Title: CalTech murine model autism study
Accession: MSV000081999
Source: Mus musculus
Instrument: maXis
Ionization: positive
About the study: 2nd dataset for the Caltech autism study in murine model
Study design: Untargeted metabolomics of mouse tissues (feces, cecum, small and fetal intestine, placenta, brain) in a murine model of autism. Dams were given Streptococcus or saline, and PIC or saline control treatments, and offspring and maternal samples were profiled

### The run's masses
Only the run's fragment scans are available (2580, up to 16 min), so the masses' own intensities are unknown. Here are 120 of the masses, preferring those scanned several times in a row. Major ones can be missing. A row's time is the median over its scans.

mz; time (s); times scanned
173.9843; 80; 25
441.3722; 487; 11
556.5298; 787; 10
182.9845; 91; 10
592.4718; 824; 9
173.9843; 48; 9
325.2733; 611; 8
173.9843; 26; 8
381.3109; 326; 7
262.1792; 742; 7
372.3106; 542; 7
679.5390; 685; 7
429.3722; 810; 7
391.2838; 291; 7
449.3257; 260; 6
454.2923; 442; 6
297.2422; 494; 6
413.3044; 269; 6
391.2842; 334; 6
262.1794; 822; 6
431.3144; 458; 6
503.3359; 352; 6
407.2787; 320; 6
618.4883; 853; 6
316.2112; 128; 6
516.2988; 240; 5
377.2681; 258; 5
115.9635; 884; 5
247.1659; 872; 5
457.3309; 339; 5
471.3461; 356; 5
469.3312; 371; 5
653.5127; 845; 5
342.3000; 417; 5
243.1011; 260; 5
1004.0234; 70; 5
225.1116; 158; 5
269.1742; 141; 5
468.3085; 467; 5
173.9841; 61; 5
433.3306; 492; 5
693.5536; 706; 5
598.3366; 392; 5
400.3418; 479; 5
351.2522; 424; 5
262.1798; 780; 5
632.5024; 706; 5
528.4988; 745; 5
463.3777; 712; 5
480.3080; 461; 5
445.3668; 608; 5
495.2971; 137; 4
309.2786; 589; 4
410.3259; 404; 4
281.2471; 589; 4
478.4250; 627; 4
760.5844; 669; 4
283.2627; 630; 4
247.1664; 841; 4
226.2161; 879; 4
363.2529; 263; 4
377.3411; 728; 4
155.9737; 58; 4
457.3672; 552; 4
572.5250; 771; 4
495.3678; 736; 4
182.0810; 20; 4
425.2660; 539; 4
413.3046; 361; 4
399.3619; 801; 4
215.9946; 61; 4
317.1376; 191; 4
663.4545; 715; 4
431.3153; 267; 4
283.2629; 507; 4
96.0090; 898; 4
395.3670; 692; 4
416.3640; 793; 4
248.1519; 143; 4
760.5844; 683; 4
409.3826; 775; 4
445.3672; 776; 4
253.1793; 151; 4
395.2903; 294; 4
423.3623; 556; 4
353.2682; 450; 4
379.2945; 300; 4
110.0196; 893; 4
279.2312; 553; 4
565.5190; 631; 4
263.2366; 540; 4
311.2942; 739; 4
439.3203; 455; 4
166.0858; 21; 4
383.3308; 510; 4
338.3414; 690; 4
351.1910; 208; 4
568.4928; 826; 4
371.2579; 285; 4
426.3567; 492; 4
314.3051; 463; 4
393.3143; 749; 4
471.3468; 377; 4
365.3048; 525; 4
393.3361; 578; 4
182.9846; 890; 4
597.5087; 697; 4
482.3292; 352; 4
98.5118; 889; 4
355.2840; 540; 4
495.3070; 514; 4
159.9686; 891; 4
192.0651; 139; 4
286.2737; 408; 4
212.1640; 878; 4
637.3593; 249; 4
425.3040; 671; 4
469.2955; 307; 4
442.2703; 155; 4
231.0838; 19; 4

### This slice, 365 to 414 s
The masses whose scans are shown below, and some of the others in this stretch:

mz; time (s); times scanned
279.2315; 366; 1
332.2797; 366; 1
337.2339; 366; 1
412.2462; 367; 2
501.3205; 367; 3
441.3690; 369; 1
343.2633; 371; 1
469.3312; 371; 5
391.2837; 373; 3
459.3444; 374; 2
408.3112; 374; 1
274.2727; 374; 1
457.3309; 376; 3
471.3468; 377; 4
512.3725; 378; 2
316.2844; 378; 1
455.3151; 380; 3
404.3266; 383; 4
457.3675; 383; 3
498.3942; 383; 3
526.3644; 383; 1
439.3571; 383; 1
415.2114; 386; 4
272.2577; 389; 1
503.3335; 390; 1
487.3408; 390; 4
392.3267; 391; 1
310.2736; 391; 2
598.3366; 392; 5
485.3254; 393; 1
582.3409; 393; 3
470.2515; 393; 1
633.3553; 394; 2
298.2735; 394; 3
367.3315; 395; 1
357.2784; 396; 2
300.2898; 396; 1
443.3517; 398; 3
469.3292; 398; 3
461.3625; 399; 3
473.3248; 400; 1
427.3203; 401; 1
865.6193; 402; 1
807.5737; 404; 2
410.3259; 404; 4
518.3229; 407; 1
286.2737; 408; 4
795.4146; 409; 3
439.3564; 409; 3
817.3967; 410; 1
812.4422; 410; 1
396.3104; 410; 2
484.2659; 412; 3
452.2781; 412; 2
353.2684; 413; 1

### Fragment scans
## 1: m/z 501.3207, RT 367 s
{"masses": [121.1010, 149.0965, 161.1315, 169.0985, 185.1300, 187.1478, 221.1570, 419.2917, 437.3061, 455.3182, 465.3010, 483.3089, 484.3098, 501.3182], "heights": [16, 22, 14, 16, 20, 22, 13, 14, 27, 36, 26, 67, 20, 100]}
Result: Composition C30H45O6+; not identified further.

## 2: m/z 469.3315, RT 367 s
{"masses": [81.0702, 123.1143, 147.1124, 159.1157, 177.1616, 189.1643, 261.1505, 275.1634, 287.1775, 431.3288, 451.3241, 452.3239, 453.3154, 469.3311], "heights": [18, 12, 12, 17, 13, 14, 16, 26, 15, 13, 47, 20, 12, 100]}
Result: Ion formula probably C30H45O4+.

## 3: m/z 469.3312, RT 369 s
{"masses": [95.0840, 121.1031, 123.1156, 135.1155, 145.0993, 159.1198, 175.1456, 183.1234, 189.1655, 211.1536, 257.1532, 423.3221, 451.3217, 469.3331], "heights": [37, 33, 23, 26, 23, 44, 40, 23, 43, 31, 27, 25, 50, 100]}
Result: Not annotated.

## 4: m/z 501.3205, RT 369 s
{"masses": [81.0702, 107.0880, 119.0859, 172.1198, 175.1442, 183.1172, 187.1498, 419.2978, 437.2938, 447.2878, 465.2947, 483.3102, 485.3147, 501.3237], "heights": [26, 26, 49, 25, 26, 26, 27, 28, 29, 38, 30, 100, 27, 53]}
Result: Neutral losses: H2O to 483.3102, 3 H2O to 447.2878. Low-mass fragments fit 81.0702 C6H9+.

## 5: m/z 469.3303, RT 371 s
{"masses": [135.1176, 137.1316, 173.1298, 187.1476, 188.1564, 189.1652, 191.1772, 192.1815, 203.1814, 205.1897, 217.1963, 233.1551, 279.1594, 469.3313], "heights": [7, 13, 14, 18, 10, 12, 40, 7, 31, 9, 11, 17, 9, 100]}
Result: Ion formula probably C30H45O4+.

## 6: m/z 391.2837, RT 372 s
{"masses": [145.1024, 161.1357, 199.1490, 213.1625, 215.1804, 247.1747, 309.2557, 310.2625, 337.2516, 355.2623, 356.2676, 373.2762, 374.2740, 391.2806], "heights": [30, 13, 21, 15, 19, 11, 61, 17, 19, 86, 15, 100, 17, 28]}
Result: Composition C24H39O4+; not identified further. This scan alone may not settle the call.

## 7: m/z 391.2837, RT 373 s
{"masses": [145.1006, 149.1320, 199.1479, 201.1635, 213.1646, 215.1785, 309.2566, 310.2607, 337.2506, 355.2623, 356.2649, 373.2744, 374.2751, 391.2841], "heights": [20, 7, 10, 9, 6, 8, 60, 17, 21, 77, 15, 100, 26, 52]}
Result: Tentatively 12-Ketolithocholic acid, CC(CCC(=O)O)C1CCC2C3CCC4CC(O)CCC4(C)C3CC(=O)C12C (C24H38O4, [M+H]+). (p = 0.51). Likely class: Steroids and steroid derivatives.
Peak formulas, by exact mass: m/z 391.2841 C24H39O4+ (precursor); m/z 355.2623 C24H35O2+ loss of 2 H2O; m/z 337.2506 C24H33O+ loss of 3 H2O; m/z 309.2566 C23H33+; m/z 215.1785 C16H23+; m/z 201.1635 C15H21+; m/z 199.1479 C15H19+; m/z 149.1320 C11H17+; m/z 145.1006 C11H13+
Structure candidates for C24H38O4 [M+H]+, most likely first: 12-Ketolithocholic acid, CC(CCC(=O)O)C1CCC2C3CCC4CC(O)CCC4(C)C3CC(=O)C12C: 51%; CC(CCC(=O)O)C1CCC2C3CCC4CCCCC4(C)C3C(=O)C(O)C12C: 7%; 3beta-Hydroxy-11-oxo-5beta-cholan-24-oic Acid, CC(CCC(=O)O)C1CCC2C3CCC4CC(O)CCC4(C)C3C(=O)CC12C: 4%; 3a,7k-chenodeoxy-cholic-acid, CC(CCC(=O)O)C1CCC2C3C(=O)CC4CC(O)CCC4(C)C3CCC12C: 4%; 7beta-Hydroxy-12-oxo-5beta-cholan-24-oic Acid, CC(CCC(=O)O)C1CCC2C3C(O)CC4CCCCC4(C)C3CC(=O)C12C: 4%; other: 30%

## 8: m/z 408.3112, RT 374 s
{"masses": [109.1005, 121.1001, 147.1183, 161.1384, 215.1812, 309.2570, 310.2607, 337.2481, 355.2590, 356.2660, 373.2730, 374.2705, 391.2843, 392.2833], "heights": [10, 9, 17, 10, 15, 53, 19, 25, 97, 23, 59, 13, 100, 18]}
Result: Comes out with scan 7, and together they fit one molecule, C24H38O4, as [M+H]+ there and [M+NH4]+ here. The ion is then C24H42NO4+.

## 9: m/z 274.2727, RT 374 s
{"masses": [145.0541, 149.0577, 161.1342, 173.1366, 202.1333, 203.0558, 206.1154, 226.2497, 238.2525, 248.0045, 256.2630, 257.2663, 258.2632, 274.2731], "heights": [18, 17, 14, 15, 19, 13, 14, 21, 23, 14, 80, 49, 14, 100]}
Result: Ion formula probably C16H36NO2+. Some main peaks are unassigned, so the spectrum may be mixed.

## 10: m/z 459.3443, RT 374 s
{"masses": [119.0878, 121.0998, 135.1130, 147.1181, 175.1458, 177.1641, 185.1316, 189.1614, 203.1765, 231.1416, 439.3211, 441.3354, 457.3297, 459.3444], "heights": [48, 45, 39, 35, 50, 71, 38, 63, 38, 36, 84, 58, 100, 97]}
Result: Unknown.

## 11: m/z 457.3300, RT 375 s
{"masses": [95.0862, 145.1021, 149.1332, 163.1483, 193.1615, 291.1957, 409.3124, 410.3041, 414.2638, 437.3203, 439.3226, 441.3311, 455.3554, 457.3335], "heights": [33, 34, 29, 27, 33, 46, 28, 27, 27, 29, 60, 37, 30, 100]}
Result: Not annotated.

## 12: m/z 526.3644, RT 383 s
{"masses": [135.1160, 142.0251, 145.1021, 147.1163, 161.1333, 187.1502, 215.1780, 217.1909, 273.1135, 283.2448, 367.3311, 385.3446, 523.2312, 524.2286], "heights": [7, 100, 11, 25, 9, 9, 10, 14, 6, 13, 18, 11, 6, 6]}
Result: Ion formula probably C29H53NO5P+. (p = 0.82).
Peak formulas, by exact mass: m/z 385.3446 C27H45O+; m/z 215.1780 C16H23+; m/z 147.1163 C11H15+; m/z 135.1160 C10H15+

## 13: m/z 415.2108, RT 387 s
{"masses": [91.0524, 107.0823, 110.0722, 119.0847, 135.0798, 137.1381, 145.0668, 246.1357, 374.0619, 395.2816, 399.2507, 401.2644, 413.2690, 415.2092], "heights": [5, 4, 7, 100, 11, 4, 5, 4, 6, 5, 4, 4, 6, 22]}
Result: Likely formula C24H30O6 ([M+H]+, ion C24H31O6+). (p = 0.80).
Peak formulas, by exact mass: m/z 415.2092 C24H31O6+ (precursor); m/z 135.0798 C9H11O+; m/z 119.0847 C9H11+
Structure candidates, most likely first: CCc1ccc(C2OC3COC(c4ccc(CC)cc4)OC3C(C(O)CO)O2)cc1 as [M+H]+: 10%; Dimethyldibenzylidene sorbitol, Cc1ccc(C2OC3COC(c4ccc(C)c(C)c4)OC3C(C(O)CO)O2)cc1C as [M+H]+: 9%; Schizandrin, COc1cc2c(c(OC)c1OC)-c1c(cc(OC)c(OC)c1OC)CC(C)(O)C(C)C2 as [M+H-H2O]+: 8%; other: 73%

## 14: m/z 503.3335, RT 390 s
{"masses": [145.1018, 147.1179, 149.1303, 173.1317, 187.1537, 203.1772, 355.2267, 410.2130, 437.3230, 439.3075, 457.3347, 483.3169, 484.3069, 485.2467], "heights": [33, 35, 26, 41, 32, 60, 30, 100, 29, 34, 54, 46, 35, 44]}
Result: Ion formula probably C28H48NaO6+.

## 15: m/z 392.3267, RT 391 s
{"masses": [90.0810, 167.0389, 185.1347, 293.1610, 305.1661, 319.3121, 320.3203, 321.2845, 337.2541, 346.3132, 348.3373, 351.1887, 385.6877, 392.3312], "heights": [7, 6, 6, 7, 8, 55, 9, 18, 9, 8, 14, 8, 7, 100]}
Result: Neutral losses: CO2 to 348.3373.

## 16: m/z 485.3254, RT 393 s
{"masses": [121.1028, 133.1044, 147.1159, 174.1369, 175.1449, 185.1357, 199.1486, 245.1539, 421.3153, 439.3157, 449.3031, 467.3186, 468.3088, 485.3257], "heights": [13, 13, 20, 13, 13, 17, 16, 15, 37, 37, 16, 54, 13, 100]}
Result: Composition C30H45O5+; not identified further.

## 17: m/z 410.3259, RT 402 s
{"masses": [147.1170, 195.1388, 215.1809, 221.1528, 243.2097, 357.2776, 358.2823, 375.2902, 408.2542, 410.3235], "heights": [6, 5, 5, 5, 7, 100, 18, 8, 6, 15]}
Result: [M+NH4]+ of C24H40O4; probably ChenoDeoxyCholic acid, CC(CCC(=O)O)C1CCC2C3C(O)CC4CC(O)CCC4(C)C3CCC12C or a near isomer. This scan alone may not settle the call. (p = 0.79).
Peak formulas, by exact mass: m/z 410.3235 C24H44NO4+ (precursor); m/z 357.2776 C24H37O2+ loss of 2 H2O + NH3; m/z 221.1528 C14H21O2+; m/z 147.1170 C11H15+

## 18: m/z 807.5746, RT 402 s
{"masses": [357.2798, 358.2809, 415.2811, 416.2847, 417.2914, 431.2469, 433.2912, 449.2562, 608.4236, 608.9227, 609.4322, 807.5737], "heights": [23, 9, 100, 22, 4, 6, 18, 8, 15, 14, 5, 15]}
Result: Elutes with scan 17, and together they fit one molecule, C24H40O4, as [M+NH4]+ there and [2M+Na]+ here. That would make the ion C48H80NaO8+.
Peak formulas, by exact mass: m/z 807.5737 C48H80NaO8+ (precursor); m/z 433.2912 C24H42NaO5+; m/z 415.2811 C24H40NaO4+

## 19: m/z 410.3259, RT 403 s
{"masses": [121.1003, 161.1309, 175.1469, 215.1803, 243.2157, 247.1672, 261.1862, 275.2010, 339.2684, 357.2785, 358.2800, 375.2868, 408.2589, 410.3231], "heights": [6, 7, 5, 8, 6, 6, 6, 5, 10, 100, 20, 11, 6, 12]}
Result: [M+NH4]+ of C24H40O4; probably ChenoDeoxyCholic acid, CC(CCC(=O)O)C1CCC2C3C(O)CC4CC(O)CCC4(C)C3CCC12C or a near isomer. (p = 0.79). Likely class: Steroids and steroid derivatives. This scan alone may not settle the call.
Peak formulas, by exact mass: m/z 410.3231 C24H44NO4+ (precursor); m/z 357.2785 C24H37O2+ loss of 2 H2O + NH3; m/z 339.2684 C24H35O+; m/z 175.1469 C13H19+; m/z 121.1003 C9H13+

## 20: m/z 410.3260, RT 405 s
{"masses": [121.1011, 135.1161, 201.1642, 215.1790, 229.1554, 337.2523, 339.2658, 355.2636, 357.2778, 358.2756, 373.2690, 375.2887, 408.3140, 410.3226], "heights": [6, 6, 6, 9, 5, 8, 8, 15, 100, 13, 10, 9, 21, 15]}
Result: [M+NH4]+ of C24H40O4; probably ChenoDeoxyCholic acid, CC(CCC(=O)O)C1CCC2C3C(O)CC4CC(O)CCC4(C)C3CCC12C or a near isomer. (p = 0.82). Likely class: Steroids and steroid derivatives.
Peak formulas, by exact mass: m/z 410.3226 C24H44NO4+ (precursor); m/z 375.2887 C24H39O3+ loss of H2O + NH3; m/z 357.2778 C24H37O2+ loss of 2 H2O + NH3; m/z 215.1790 C16H23+; m/z 201.1642 C15H21+; m/z 135.1161 C10H15+; m/z 121.1011 C9H13+

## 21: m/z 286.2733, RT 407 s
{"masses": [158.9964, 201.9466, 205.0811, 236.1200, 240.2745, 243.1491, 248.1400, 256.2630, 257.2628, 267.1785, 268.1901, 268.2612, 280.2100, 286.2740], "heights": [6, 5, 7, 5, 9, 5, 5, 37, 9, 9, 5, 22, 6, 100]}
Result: Likely formula C17H35NO2 ([M+H]+, ion C17H36NO2+).

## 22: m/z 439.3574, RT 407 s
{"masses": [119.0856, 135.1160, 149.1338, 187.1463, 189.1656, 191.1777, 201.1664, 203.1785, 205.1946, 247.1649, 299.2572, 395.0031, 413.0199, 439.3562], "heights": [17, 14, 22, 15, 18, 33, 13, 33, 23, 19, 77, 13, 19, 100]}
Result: Composition C30H47O2+; not identified further. This scan alone may not settle the call.

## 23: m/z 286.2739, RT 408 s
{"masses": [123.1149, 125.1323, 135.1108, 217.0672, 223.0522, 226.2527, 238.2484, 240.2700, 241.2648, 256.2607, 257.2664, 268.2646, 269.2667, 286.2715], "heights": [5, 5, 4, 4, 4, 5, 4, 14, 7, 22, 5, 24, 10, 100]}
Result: Neutral losses: C2H4O2 to 226.2527. Low-mass fragments fit 125.1323 C9H17+.

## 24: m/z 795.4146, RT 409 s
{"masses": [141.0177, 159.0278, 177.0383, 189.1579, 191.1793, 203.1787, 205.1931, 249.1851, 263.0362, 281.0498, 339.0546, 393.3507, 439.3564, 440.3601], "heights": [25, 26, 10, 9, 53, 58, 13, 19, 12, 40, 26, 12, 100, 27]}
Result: Tentatively Betavulgaroside IV, CC1(C)CCC2(C(=O)O)CCC3(C)C(=CCC4C5(C)CCC(OC6OC(C(=O)O)C(O)C(OC(OCC(=O)O)C(O)C(=O)O)C6O)C(C)(C)C5CCC43C)C2C1 or a related isomer (C41H62O15, [M+H]+). (p = 0.68).
Peak formulas, by exact mass: m/z 439.3564 C30H47O2+; m/z 393.3507 C29H45+; m/z 339.0546 C11H15O12+; m/z 281.0498 C9H13O10+; m/z 249.1851 C16H25O2+; m/z 203.1787 C15H23+; m/z 191.1793 C14H23+; m/z 177.0383 C6H9O6+; m/z 159.0278 C6H7O5+; m/z 141.0177 C6H5O4+

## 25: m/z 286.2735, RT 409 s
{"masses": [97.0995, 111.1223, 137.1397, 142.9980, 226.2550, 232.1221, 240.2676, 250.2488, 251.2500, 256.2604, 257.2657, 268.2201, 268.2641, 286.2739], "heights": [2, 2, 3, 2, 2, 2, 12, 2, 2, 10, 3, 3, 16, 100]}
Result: Composition C17H36NO2+; not identified further.

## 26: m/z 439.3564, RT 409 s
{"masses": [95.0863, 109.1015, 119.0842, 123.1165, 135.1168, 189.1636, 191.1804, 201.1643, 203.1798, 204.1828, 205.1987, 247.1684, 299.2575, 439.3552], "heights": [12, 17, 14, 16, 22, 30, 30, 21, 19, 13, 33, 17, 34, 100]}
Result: Composition C30H47O2+; not identified further. This scan alone may not settle the call.

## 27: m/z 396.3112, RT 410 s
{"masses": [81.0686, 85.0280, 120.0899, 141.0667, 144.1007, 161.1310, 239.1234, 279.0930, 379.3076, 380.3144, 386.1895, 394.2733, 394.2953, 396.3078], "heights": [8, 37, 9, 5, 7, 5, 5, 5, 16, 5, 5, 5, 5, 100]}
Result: Ion formula probably C23H42NO4+. This scan alone may not settle the call. (p = 0.80).
Peak formulas, by exact mass: m/z 396.3078 C23H42NO4+ (precursor); m/z 379.3076 C23H41NO3+•; m/z 161.1310 C12H17+; m/z 144.1007 C7H14NO2+; m/z 85.0280 C4H5O2+

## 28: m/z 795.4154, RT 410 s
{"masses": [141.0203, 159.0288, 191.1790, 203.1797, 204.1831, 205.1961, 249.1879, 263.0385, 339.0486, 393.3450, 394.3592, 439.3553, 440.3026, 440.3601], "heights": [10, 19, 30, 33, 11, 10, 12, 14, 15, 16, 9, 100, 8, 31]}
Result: Tentatively Betavulgaroside IV, CC1(C)CCC2(C(=O)O)CCC3(C)C(=CCC4C5(C)CCC(OC6OC(C(=O)O)C(O)C(OC(OCC(=O)O)C(O)C(=O)O)C6O)C(C)(C)C5CCC43C)C2C1 or a related isomer (C41H62O15, [M+H]+). (p = 0.65).
Peak formulas, by exact mass: m/z 439.3553 C30H47O2+; m/z 339.0486 C18H11O7+; m/z 263.0385 C9H11O9+; m/z 203.1797 C15H23+; m/z 191.1790 C14H23+; m/z 159.0288 C6H7O5+

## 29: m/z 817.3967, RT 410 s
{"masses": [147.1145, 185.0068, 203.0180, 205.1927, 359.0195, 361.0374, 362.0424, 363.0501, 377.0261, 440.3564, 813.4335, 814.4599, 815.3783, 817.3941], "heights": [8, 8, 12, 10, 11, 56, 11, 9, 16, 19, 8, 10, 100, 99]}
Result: Comes out with scan 24, and the two masses fit one molecule, C41H62O15, as [M+H]+ there and [M+Na]+ here. So this ion is probably C41H62NaO15+.

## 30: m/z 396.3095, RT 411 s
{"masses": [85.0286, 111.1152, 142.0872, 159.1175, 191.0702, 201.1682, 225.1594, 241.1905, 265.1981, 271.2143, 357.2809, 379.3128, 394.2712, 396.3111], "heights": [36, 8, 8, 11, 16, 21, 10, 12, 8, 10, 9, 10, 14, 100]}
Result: Ion formula probably C23H42NO4+.

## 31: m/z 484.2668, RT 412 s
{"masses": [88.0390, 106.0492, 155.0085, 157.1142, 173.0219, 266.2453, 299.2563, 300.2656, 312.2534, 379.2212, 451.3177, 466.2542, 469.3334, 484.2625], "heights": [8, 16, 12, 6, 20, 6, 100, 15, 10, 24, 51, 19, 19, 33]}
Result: Probably LPS 15:0, C21H42NO9P, as [M+H]+. (p = 0.75).
Peak formulas, by exact mass: m/z 484.2625 C21H43NO9P+ (precursor); m/z 466.2542 C21H41NO8P+ loss of H2O; m/z 312.2534 C18H34NO3+; m/z 299.2563 C18H35O3+; m/z 106.0492 C3H8NO3+; m/z 88.0390 C3H6NO2+

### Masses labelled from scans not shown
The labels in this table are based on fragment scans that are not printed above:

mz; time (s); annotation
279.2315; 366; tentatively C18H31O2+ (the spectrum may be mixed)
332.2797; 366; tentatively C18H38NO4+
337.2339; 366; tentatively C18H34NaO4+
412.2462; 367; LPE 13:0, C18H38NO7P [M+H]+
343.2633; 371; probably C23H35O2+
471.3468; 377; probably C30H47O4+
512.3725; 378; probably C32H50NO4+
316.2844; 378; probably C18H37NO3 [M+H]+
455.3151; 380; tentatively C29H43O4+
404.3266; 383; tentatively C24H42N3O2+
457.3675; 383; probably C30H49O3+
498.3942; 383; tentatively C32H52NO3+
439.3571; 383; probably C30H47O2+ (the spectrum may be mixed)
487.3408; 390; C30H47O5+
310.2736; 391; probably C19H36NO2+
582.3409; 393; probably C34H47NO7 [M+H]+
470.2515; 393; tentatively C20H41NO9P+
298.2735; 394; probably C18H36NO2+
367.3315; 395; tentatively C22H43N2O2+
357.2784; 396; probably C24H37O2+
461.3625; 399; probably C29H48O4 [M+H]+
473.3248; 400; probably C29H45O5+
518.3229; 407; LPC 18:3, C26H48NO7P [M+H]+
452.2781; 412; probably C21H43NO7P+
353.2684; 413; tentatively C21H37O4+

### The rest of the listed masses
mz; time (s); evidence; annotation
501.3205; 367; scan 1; probably C30H45O6+
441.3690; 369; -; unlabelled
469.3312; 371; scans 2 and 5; tentatively C30H45O4+
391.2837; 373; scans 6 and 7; tentatively 12-Ketolithocholic acid, C24H38O4 [M+H]+
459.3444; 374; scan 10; unlabelled
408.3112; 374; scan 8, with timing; probably [M+NH4]+ of the molecule that gives 391.2837 (tentatively 12-Ketolithocholic acid)
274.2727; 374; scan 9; tentatively C16H36NO2+ (the spectrum may be mixed)
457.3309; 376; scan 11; unlabelled
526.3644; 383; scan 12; tentatively C29H53NO5P+
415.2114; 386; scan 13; probably C24H30O6 [M+H]+
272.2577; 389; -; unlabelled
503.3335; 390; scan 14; tentatively C28H48NaO6+
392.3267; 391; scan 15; unlabelled
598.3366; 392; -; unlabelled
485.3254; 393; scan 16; probably C30H45O5+
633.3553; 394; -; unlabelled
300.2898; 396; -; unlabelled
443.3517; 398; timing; probably [M+H-H2O]+ of the molecule that gives 461.3625 (C29H48O4)
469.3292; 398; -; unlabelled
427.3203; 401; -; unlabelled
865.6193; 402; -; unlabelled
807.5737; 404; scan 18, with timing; probably [2M+Na]+ of the molecule that gives 410.3259 (likely ChenoDeoxyCholic acid or an isomer)
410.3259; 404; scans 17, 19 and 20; likely ChenoDeoxyCholic acid or an isomer, C24H40O4 [M+NH4]+
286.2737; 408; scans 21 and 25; probably C17H35NO2 [M+H]+
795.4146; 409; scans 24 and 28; tentatively Betavulgaroside IV or an isomer, C41H62O15 [M+H]+
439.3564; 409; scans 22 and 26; probably C30H47O2+
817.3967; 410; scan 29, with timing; probably [M+Na]+ of the molecule that gives 795.4146 (tentatively Betavulgaroside IV or an isomer)
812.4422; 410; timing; probably [M+NH4]+ of the molecule that gives 795.4146 (tentatively Betavulgaroside IV or an isomer)
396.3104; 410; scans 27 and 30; tentatively C23H42NO4+
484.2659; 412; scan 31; likely LPS 15:0, C21H42NO9P [M+H]+

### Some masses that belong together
- At 373 s, 2 masses probably come from one molecule, tentatively 12-Ketolithocholic acid (C24H38O4): 391.2837 [M+H]+ and 408.3112 [M+NH4]+.
- At 399 s, 2 masses probably come from one molecule, C29H48O4: 461.3625 [M+H]+ and 443.3517 [M+H-H2O]+.
- At 404 s, 2 masses probably come from one molecule, likely ChenoDeoxyCholic acid or an isomer (C24H40O4): 410.3259 [M+NH4]+ and 807.5737 [2M+Na]+.
- At 409 s, 3 masses probably come from one molecule, tentatively Betavulgaroside IV or an isomer (C41H62O15): 795.4146 [M+H]+, 817.3967 [M+Na]+ and 812.4422 [M+NH4]+.